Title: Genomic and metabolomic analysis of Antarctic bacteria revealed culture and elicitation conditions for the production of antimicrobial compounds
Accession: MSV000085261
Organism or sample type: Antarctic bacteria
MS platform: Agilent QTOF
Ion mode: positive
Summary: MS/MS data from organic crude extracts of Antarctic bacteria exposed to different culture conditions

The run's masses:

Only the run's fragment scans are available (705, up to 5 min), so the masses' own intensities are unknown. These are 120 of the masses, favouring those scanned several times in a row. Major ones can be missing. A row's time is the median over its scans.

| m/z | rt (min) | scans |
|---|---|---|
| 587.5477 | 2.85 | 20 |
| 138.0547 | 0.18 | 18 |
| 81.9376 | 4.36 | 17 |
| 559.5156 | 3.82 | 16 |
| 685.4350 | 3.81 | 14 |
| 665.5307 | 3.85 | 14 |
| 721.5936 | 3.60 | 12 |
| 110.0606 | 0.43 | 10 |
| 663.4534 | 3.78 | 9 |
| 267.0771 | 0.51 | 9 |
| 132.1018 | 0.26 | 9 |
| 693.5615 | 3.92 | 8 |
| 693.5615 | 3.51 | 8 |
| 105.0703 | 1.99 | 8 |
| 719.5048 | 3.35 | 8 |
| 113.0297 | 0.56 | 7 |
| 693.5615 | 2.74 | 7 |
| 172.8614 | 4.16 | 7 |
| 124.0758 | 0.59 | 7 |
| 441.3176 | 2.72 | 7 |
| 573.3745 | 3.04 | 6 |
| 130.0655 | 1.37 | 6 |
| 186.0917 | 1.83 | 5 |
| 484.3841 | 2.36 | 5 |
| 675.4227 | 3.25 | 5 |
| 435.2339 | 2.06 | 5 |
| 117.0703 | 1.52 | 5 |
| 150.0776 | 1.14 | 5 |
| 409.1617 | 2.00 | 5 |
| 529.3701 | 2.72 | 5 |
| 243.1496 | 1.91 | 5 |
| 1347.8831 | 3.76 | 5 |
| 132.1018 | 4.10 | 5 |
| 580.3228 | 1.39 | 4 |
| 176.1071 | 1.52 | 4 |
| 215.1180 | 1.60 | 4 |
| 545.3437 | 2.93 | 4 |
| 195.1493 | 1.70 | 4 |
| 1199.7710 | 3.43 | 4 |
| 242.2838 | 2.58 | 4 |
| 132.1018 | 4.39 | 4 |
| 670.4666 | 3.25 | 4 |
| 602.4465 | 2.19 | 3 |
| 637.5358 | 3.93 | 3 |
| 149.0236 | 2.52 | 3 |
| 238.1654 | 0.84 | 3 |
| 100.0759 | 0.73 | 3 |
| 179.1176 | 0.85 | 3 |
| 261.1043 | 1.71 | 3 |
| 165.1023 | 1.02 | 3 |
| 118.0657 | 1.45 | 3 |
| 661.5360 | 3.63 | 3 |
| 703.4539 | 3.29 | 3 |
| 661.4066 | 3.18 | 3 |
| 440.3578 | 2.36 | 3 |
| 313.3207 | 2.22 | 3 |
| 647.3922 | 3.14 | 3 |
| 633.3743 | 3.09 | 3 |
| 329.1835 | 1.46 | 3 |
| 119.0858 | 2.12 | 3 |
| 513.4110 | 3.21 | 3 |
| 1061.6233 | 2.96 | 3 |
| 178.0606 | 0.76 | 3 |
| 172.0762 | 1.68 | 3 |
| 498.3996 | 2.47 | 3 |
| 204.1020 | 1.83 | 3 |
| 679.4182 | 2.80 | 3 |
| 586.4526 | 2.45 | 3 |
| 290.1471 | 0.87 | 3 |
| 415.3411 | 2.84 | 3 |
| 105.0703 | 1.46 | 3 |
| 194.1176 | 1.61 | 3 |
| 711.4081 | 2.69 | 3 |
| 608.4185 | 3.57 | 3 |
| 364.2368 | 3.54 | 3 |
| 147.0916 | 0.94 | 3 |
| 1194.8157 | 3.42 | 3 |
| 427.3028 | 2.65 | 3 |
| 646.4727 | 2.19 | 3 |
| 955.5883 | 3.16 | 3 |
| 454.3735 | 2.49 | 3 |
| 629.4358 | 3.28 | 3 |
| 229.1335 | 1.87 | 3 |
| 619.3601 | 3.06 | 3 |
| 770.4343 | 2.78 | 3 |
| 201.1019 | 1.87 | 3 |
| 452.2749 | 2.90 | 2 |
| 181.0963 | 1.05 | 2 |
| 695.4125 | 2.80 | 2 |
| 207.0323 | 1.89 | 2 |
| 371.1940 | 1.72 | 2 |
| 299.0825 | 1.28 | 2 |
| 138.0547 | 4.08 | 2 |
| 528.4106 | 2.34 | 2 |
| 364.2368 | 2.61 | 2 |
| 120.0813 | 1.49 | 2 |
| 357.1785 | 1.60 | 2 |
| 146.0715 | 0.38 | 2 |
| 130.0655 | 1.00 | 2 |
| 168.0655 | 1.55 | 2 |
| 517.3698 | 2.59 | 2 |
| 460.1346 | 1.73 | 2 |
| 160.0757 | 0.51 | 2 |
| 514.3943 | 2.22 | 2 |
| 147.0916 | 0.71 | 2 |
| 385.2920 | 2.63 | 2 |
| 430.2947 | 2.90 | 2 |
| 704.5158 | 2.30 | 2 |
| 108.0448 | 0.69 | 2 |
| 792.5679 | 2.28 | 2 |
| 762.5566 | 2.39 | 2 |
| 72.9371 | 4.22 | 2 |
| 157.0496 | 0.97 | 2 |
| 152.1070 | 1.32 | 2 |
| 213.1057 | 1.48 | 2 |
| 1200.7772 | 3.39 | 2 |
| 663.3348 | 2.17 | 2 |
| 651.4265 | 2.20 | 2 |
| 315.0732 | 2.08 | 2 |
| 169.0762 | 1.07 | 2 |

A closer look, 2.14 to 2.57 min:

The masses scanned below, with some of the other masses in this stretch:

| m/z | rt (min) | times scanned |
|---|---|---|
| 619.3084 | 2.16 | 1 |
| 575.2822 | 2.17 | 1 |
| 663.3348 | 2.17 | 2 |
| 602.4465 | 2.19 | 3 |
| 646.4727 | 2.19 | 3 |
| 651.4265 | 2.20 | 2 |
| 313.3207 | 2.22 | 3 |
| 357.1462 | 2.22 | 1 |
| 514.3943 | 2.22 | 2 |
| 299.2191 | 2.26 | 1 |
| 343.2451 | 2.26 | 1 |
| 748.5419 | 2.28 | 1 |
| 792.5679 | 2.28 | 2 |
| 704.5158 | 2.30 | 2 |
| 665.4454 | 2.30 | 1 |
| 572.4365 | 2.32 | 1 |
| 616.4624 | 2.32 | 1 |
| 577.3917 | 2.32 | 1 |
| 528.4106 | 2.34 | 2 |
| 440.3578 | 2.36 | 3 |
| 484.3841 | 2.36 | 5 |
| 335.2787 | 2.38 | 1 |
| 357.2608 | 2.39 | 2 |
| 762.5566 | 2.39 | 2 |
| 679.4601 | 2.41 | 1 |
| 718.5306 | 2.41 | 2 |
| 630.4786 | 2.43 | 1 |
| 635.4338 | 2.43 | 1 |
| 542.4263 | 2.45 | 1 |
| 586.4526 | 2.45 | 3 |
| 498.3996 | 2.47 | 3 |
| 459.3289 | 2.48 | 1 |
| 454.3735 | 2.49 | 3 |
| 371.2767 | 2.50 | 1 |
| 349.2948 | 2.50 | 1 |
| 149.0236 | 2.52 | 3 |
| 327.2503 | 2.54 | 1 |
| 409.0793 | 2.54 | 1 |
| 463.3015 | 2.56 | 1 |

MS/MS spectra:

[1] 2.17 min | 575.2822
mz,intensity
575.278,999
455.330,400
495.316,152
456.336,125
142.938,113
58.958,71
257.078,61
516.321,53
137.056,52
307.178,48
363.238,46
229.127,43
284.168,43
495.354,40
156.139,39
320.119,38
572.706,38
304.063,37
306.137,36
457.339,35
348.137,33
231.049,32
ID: Losses from the precursor: HPO3 to 495.316. Small ions: 156.139 C9H18NO+. No confident formula. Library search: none.

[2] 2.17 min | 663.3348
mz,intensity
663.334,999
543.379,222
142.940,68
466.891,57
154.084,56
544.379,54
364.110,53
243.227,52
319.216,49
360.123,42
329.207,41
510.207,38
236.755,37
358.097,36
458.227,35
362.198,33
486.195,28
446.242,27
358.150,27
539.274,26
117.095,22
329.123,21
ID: Tentative composition C31H52KN4O9+. This ion alone may not settle the call.
Peak formulas, by exact mass: 446.242 C22H37KN3O4+ | 510.207 C23H37KNO9+ | 543.379 C27H51N4O7+ | 663.334 C31H52KN4O9+ (precursor)

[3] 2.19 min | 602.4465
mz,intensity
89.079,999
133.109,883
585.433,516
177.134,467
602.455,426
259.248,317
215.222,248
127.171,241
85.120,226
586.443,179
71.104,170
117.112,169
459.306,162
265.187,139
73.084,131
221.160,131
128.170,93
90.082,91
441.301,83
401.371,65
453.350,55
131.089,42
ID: Tentative composition C29H64NO11+. A better scan would help confirm this.

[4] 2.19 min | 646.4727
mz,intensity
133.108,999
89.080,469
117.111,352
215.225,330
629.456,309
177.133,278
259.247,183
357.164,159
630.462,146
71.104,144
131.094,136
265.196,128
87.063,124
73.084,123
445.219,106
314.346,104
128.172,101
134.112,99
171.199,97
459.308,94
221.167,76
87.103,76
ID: Tentative composition C31H68NO12+. A better scan would help confirm this.

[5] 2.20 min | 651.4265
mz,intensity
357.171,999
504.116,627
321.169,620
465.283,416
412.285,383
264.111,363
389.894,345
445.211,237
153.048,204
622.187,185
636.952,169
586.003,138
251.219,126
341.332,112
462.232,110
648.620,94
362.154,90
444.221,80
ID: Tentative composition C31H64NaO12+. This ion alone may not settle the call.

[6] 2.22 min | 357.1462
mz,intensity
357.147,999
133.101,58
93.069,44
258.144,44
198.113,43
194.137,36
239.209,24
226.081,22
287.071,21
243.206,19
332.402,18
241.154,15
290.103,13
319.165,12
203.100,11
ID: Small ions: 133.101 C10H13+. Formula candidates: C16H25N2O5S+, score 0.10. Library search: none.

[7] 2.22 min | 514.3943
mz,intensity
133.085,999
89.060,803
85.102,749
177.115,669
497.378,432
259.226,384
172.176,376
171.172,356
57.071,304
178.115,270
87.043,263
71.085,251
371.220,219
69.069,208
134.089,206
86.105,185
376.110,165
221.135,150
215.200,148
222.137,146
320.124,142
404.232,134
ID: Tentative composition C25H56NO9+.
Peak formulas, by exact mass: 57.071 C4H9+ | 69.069 C5H9+ | 71.085 C5H11+ | 85.102 C6H13+ | 87.043 C4H7O2+ | 89.060 C4H9O2+ | 133.085 C6H13O3+ | 215.200 C13H27O2+ | 259.226 C15H31O3+

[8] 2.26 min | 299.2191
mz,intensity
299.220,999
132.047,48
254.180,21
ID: Tentative composition C17H31O4+. This ion alone may not settle the call.

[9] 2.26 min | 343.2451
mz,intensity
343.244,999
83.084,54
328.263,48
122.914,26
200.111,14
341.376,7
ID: Composition C17H36NaO5+; not identified further. This ion alone may not settle the call.

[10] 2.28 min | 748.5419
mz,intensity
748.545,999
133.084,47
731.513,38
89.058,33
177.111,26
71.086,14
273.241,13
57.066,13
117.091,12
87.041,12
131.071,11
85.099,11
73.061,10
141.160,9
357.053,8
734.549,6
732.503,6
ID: [M+NH4]+ of C36H74O14; a weak lead is CCCCCCCCCCOCCOCCOCCOCCOCCOCCOCCOCCOCCOCCOCCOCCOCCO or something close to it. Likely class: Organooxygen compounds.
Peak formulas, by exact mass: 71.086 C5H11+ | 89.058 C4H9O2+ | 117.091 C6H13O2+ | 131.071 C6H11O3+ | 133.084 C6H13O3+ | 177.111 C8H17O4+ | 273.241 C16H33O3+ | 731.513 C36H75O14+ loss of NH3 | 732.503 C35H74NO14+ loss of CH4 | 748.545 C36H78NO14+ (precursor)

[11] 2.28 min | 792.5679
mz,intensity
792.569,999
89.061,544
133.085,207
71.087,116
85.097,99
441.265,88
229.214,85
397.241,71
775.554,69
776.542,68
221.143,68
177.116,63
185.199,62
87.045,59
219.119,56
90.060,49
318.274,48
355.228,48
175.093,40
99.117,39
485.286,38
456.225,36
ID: Tentative composition C38H82NO15+.
Ranked candidates for C38H78O15 [M+NH4]+: CCCCCCCCCCOCCOCCOCCOCCOCCOCCOCCOCCOCCOCCOCCOCCOCCOCCO, p=32% | none of these, p=68%
Peak formulas, by exact mass: 71.087 C5H11+ | 87.045 C4H7O2+ | 89.061 C4H9O2+ | 99.117 C7H15+ | 133.085 C6H13O3+ | 229.214 C14H29O2+ | 397.241 C18H37O9+ | 776.542 C37H78NO15+ loss of CH4 | 792.569 C38H82NO15+ (precursor)

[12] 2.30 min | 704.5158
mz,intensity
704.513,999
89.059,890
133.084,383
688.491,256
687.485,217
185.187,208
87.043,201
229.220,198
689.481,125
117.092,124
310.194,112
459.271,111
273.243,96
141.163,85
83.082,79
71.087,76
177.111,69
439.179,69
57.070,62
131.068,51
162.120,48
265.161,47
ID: Ion C34H74NO13+, likely [M+NH4]+ of C34H70O13; structure open. Likely class: Organooxygen compounds.
Ranked candidates for C34H70O13 [M+NH4]+: CCCCCCCCCCOCCOCCOCCOCCOCCOCCOCCOCCOCCOCCOCCOCCO, p=49% | none of these, p=51%
Peak formulas, by exact mass: 57.070 C4H9+ | 87.043 C4H7O2+ | 89.059 C4H9O2+ | 117.092 C6H13O2+ | 133.084 C6H13O3+ | 141.163 C10H21+ | 177.111 C8H17O4+ | 265.161 C12H25O6+ | 273.243 C16H33O3+ | 687.485 C34H71O13+ loss of NH3 | 704.513 C34H74NO13+ (precursor)

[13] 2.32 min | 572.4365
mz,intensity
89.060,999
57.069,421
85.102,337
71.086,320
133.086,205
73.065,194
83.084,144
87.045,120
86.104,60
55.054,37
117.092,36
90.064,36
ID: [M+NH4]+ of C28H58O10; a weak lead is CCCCCCCCCCOCCOCCOCCOCCOCCOCCOCCOCCOCCO or something close to it. Likely class: Organooxygen compounds.
Peak formulas, by exact mass: 57.069 C4H9+ | 71.086 C5H11+ | 73.065 C4H9O+ | 83.084 C6H11+ | 85.102 C6H13+ | 87.045 C4H7O2+ | 89.060 C4H9O2+ | 133.086 C6H13O3+

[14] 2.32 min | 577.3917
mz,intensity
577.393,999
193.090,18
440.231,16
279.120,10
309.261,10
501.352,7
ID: Appears at about the same time as scan 13, and together they fit one molecule, C28H58O10, as [M+NH4]+ there and [M+Na]+ here. So this ion is probably C28H58NaO10+.

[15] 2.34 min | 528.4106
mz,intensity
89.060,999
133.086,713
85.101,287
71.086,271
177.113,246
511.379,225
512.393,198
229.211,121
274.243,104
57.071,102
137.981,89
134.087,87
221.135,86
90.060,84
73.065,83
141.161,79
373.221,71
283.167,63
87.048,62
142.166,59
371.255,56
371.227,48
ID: [M+NH4]+ of C26H54O9; a weak lead is CCCCCCCCCCOCCOCCOCCOCCOCCOCCOCCOCCO or something close to it. Likely class: Organooxygen compounds.
Peak formulas, by exact mass: 57.071 C4H9+ | 71.086 C5H11+ | 73.065 C4H9O+ | 85.101 C6H13+ | 89.060 C4H9O2+ | 133.086 C6H13O3+ | 177.113 C8H17O4+ | 371.227 C16H35O9+ | 511.379 C26H55O9+ loss of NH3

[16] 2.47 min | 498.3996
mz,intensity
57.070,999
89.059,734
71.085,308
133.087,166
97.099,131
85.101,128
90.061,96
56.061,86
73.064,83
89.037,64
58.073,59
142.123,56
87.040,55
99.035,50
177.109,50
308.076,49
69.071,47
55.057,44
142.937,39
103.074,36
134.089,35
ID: [M+NH4]+ of C25H52O8; a weak lead is CCCCCCCCCCCOCCOCCOCCOCCOCCOCCOCCO or something close to it. Likely class: Organooxygen compounds.
Peak formulas, by exact mass: 57.070 C4H9+ | 71.085 C5H11+ | 73.064 C4H9O+ | 85.101 C6H13+ | 89.037 C7H5+ | 89.059 C4H9O2+ | 133.087 C6H13O3+

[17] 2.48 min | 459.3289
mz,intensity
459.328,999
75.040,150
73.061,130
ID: Composition C23H48NaO7+; not identified further. This ion alone may not settle the call.

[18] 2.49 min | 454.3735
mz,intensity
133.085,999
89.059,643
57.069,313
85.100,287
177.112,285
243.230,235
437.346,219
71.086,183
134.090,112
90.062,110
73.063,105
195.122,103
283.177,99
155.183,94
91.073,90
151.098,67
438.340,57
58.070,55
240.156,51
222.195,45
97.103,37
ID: [M+NH4]+ of C23H48O7; a weak lead is CCCCCCCCCCCOCCOCCOCCOCCOCCOCCO or something close to it. Likely class: Organooxygen compounds.
Peak formulas, by exact mass: 57.069 C4H9+ | 71.086 C5H11+ | 73.063 C4H9O+ | 85.100 C6H13+ | 89.059 C4H9O2+ | 133.085 C6H13O3+ | 151.098 C6H15O4+ | 177.112 C8H17O4+ | 195.122 C8H19O5+ | 243.230 C15H31O2+ | 283.177 C12H27O7+ | 437.346 C23H49O7+ loss of NH3 | 438.340 C22H48NO7+ loss of CH4

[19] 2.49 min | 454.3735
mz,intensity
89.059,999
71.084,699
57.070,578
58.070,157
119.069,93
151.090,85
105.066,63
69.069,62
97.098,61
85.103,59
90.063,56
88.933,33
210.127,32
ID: [M+NH4]+ of C23H48O7; a weak lead is CCCCCCCCCCCOCCOCCOCCOCCOCCOCCO or something close to it. Likely class: Organooxygen compounds.
Peak formulas, by exact mass: 57.070 C4H9+ | 69.069 C5H9+ | 71.084 C5H11+ | 89.059 C4H9O2+ | 119.069 C5H11O3+

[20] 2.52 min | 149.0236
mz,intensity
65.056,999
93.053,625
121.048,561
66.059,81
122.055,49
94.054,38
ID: Tentative composition C8H5O3+. A better scan would help confirm this. Some main peaks are unassigned, so the spectrum may be mixed.

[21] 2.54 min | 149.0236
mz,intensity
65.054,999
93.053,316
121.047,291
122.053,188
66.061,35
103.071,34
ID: Tentative composition C8H5O3+. A better scan would help confirm this. Some main peaks are unassigned, so the spectrum may be mixed.

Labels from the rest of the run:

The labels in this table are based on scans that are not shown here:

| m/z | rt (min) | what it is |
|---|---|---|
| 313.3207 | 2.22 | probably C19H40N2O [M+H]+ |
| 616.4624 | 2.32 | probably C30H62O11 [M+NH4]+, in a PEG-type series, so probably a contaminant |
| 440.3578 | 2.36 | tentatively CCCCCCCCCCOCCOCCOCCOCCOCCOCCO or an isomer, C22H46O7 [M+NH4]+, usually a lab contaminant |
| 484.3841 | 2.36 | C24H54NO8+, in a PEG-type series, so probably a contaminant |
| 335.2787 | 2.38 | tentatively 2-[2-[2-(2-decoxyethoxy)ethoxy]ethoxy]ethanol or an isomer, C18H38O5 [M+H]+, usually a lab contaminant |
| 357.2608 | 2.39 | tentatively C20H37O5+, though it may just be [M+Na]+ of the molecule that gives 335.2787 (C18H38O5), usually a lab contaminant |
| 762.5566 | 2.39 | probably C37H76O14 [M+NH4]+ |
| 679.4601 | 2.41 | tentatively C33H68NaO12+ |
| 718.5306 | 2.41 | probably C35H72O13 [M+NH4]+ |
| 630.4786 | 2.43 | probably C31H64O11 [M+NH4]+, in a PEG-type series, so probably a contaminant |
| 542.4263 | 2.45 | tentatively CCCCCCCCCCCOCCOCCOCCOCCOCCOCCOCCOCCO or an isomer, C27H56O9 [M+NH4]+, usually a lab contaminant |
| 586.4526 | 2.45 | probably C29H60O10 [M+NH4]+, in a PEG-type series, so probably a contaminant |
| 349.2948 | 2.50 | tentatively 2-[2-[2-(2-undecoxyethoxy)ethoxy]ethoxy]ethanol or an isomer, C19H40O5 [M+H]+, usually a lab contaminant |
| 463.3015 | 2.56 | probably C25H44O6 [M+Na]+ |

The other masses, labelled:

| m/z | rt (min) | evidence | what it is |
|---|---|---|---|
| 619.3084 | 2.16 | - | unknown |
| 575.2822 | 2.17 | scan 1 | unknown |
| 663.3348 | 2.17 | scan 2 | tentatively C31H52KN4O9+ |
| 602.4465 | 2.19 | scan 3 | tentatively C29H64NO11+ |
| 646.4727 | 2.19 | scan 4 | tentatively C31H68NO12+ |
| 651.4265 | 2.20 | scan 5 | tentatively C31H64NaO12+ |
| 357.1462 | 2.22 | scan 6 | unknown |
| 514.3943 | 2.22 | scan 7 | tentatively C25H56NO9+ |
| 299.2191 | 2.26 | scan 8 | tentatively C17H31O4+ |
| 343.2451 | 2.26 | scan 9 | probably C17H36NaO5+ |
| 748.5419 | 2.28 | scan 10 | tentatively CCCCCCCCCCOCCOCCOCCOCCOCCOCCOCCOCCOCCOCCOCCOCCOCCO or an isomer, C36H74O14 [M+NH4]+, usually a lab contaminant |
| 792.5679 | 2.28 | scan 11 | tentatively C38H82NO15+ |
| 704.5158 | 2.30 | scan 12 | probably C34H70O13 [M+NH4]+ |
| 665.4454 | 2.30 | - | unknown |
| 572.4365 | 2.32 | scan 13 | tentatively CCCCCCCCCCOCCOCCOCCOCCOCCOCCOCCOCCOCCO or an isomer, C28H58O10 [M+NH4]+, usually a lab contaminant |
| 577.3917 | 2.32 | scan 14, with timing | probably [M+Na]+ of the molecule that gives 572.4365 (tentatively CCCCCCCCCCOCCOCCOCCOCCOCCOCCOCCOCCOCCO or an isomer), usually a lab contaminant |
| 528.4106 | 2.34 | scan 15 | tentatively CCCCCCCCCCOCCOCCOCCOCCOCCOCCOCCOCCO or an isomer, C26H54O9 [M+NH4]+, usually a lab contaminant |
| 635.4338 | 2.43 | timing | probably [M+Na]+ of the molecule that gives 630.4786 (C31H64O11), in a PEG-type series, so probably a contaminant |
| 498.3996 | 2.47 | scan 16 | tentatively CCCCCCCCCCCOCCOCCOCCOCCOCCOCCOCCO or an isomer, C25H52O8 [M+NH4]+, usually a lab contaminant |
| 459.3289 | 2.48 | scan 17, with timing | probably [M+Na]+ of the molecule that gives 454.3735 (tentatively CCCCCCCCCCCOCCOCCOCCOCCOCCOCCO or an isomer), usually a lab contaminant |
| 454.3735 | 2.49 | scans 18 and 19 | tentatively CCCCCCCCCCCOCCOCCOCCOCCOCCOCCO or an isomer, C23H48O7 [M+NH4]+, usually a lab contaminant |
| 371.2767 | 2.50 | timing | probably [M+Na]+ of the molecule that gives 349.2948 (C19H40O5), usually a lab contaminant |
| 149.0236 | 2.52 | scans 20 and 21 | tentatively C8H5O3+ (the spectrum may be mixed) |
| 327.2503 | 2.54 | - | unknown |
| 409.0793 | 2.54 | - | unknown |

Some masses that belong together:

- At 2.32 min, 2 masses probably come from one molecule, tentatively CCCCCCCCCCOCCOCCOCCOCCOCCOCCOCCOCCOCCO or an isomer (C28H58O10), usually a lab contaminant: 572.4365 [M+NH4]+ and 577.3917 [M+Na]+.
- At 2.43 min, 2 masses probably come from one molecule, C31H64O11, in a PEG-type series, so probably a contaminant: 630.4786 [M+NH4]+ and 635.4338 [M+Na]+.
- At 2.49 min, 2 masses probably come from one molecule, tentatively CCCCCCCCCCCOCCOCCOCCOCCOCCOCCO or an isomer (C23H48O7), usually a lab contaminant: 454.3735 [M+NH4]+ and 459.3289 [M+Na]+.
- At 2.50 min, 2 masses probably come from one molecule, tentatively 2-[2-[2-(2-undecoxyethoxy)ethoxy]ethoxy]ethanol or an isomer (C19H40O5), usually a lab contaminant: 349.2948 [M+H]+ and 371.2767 [M+Na]+.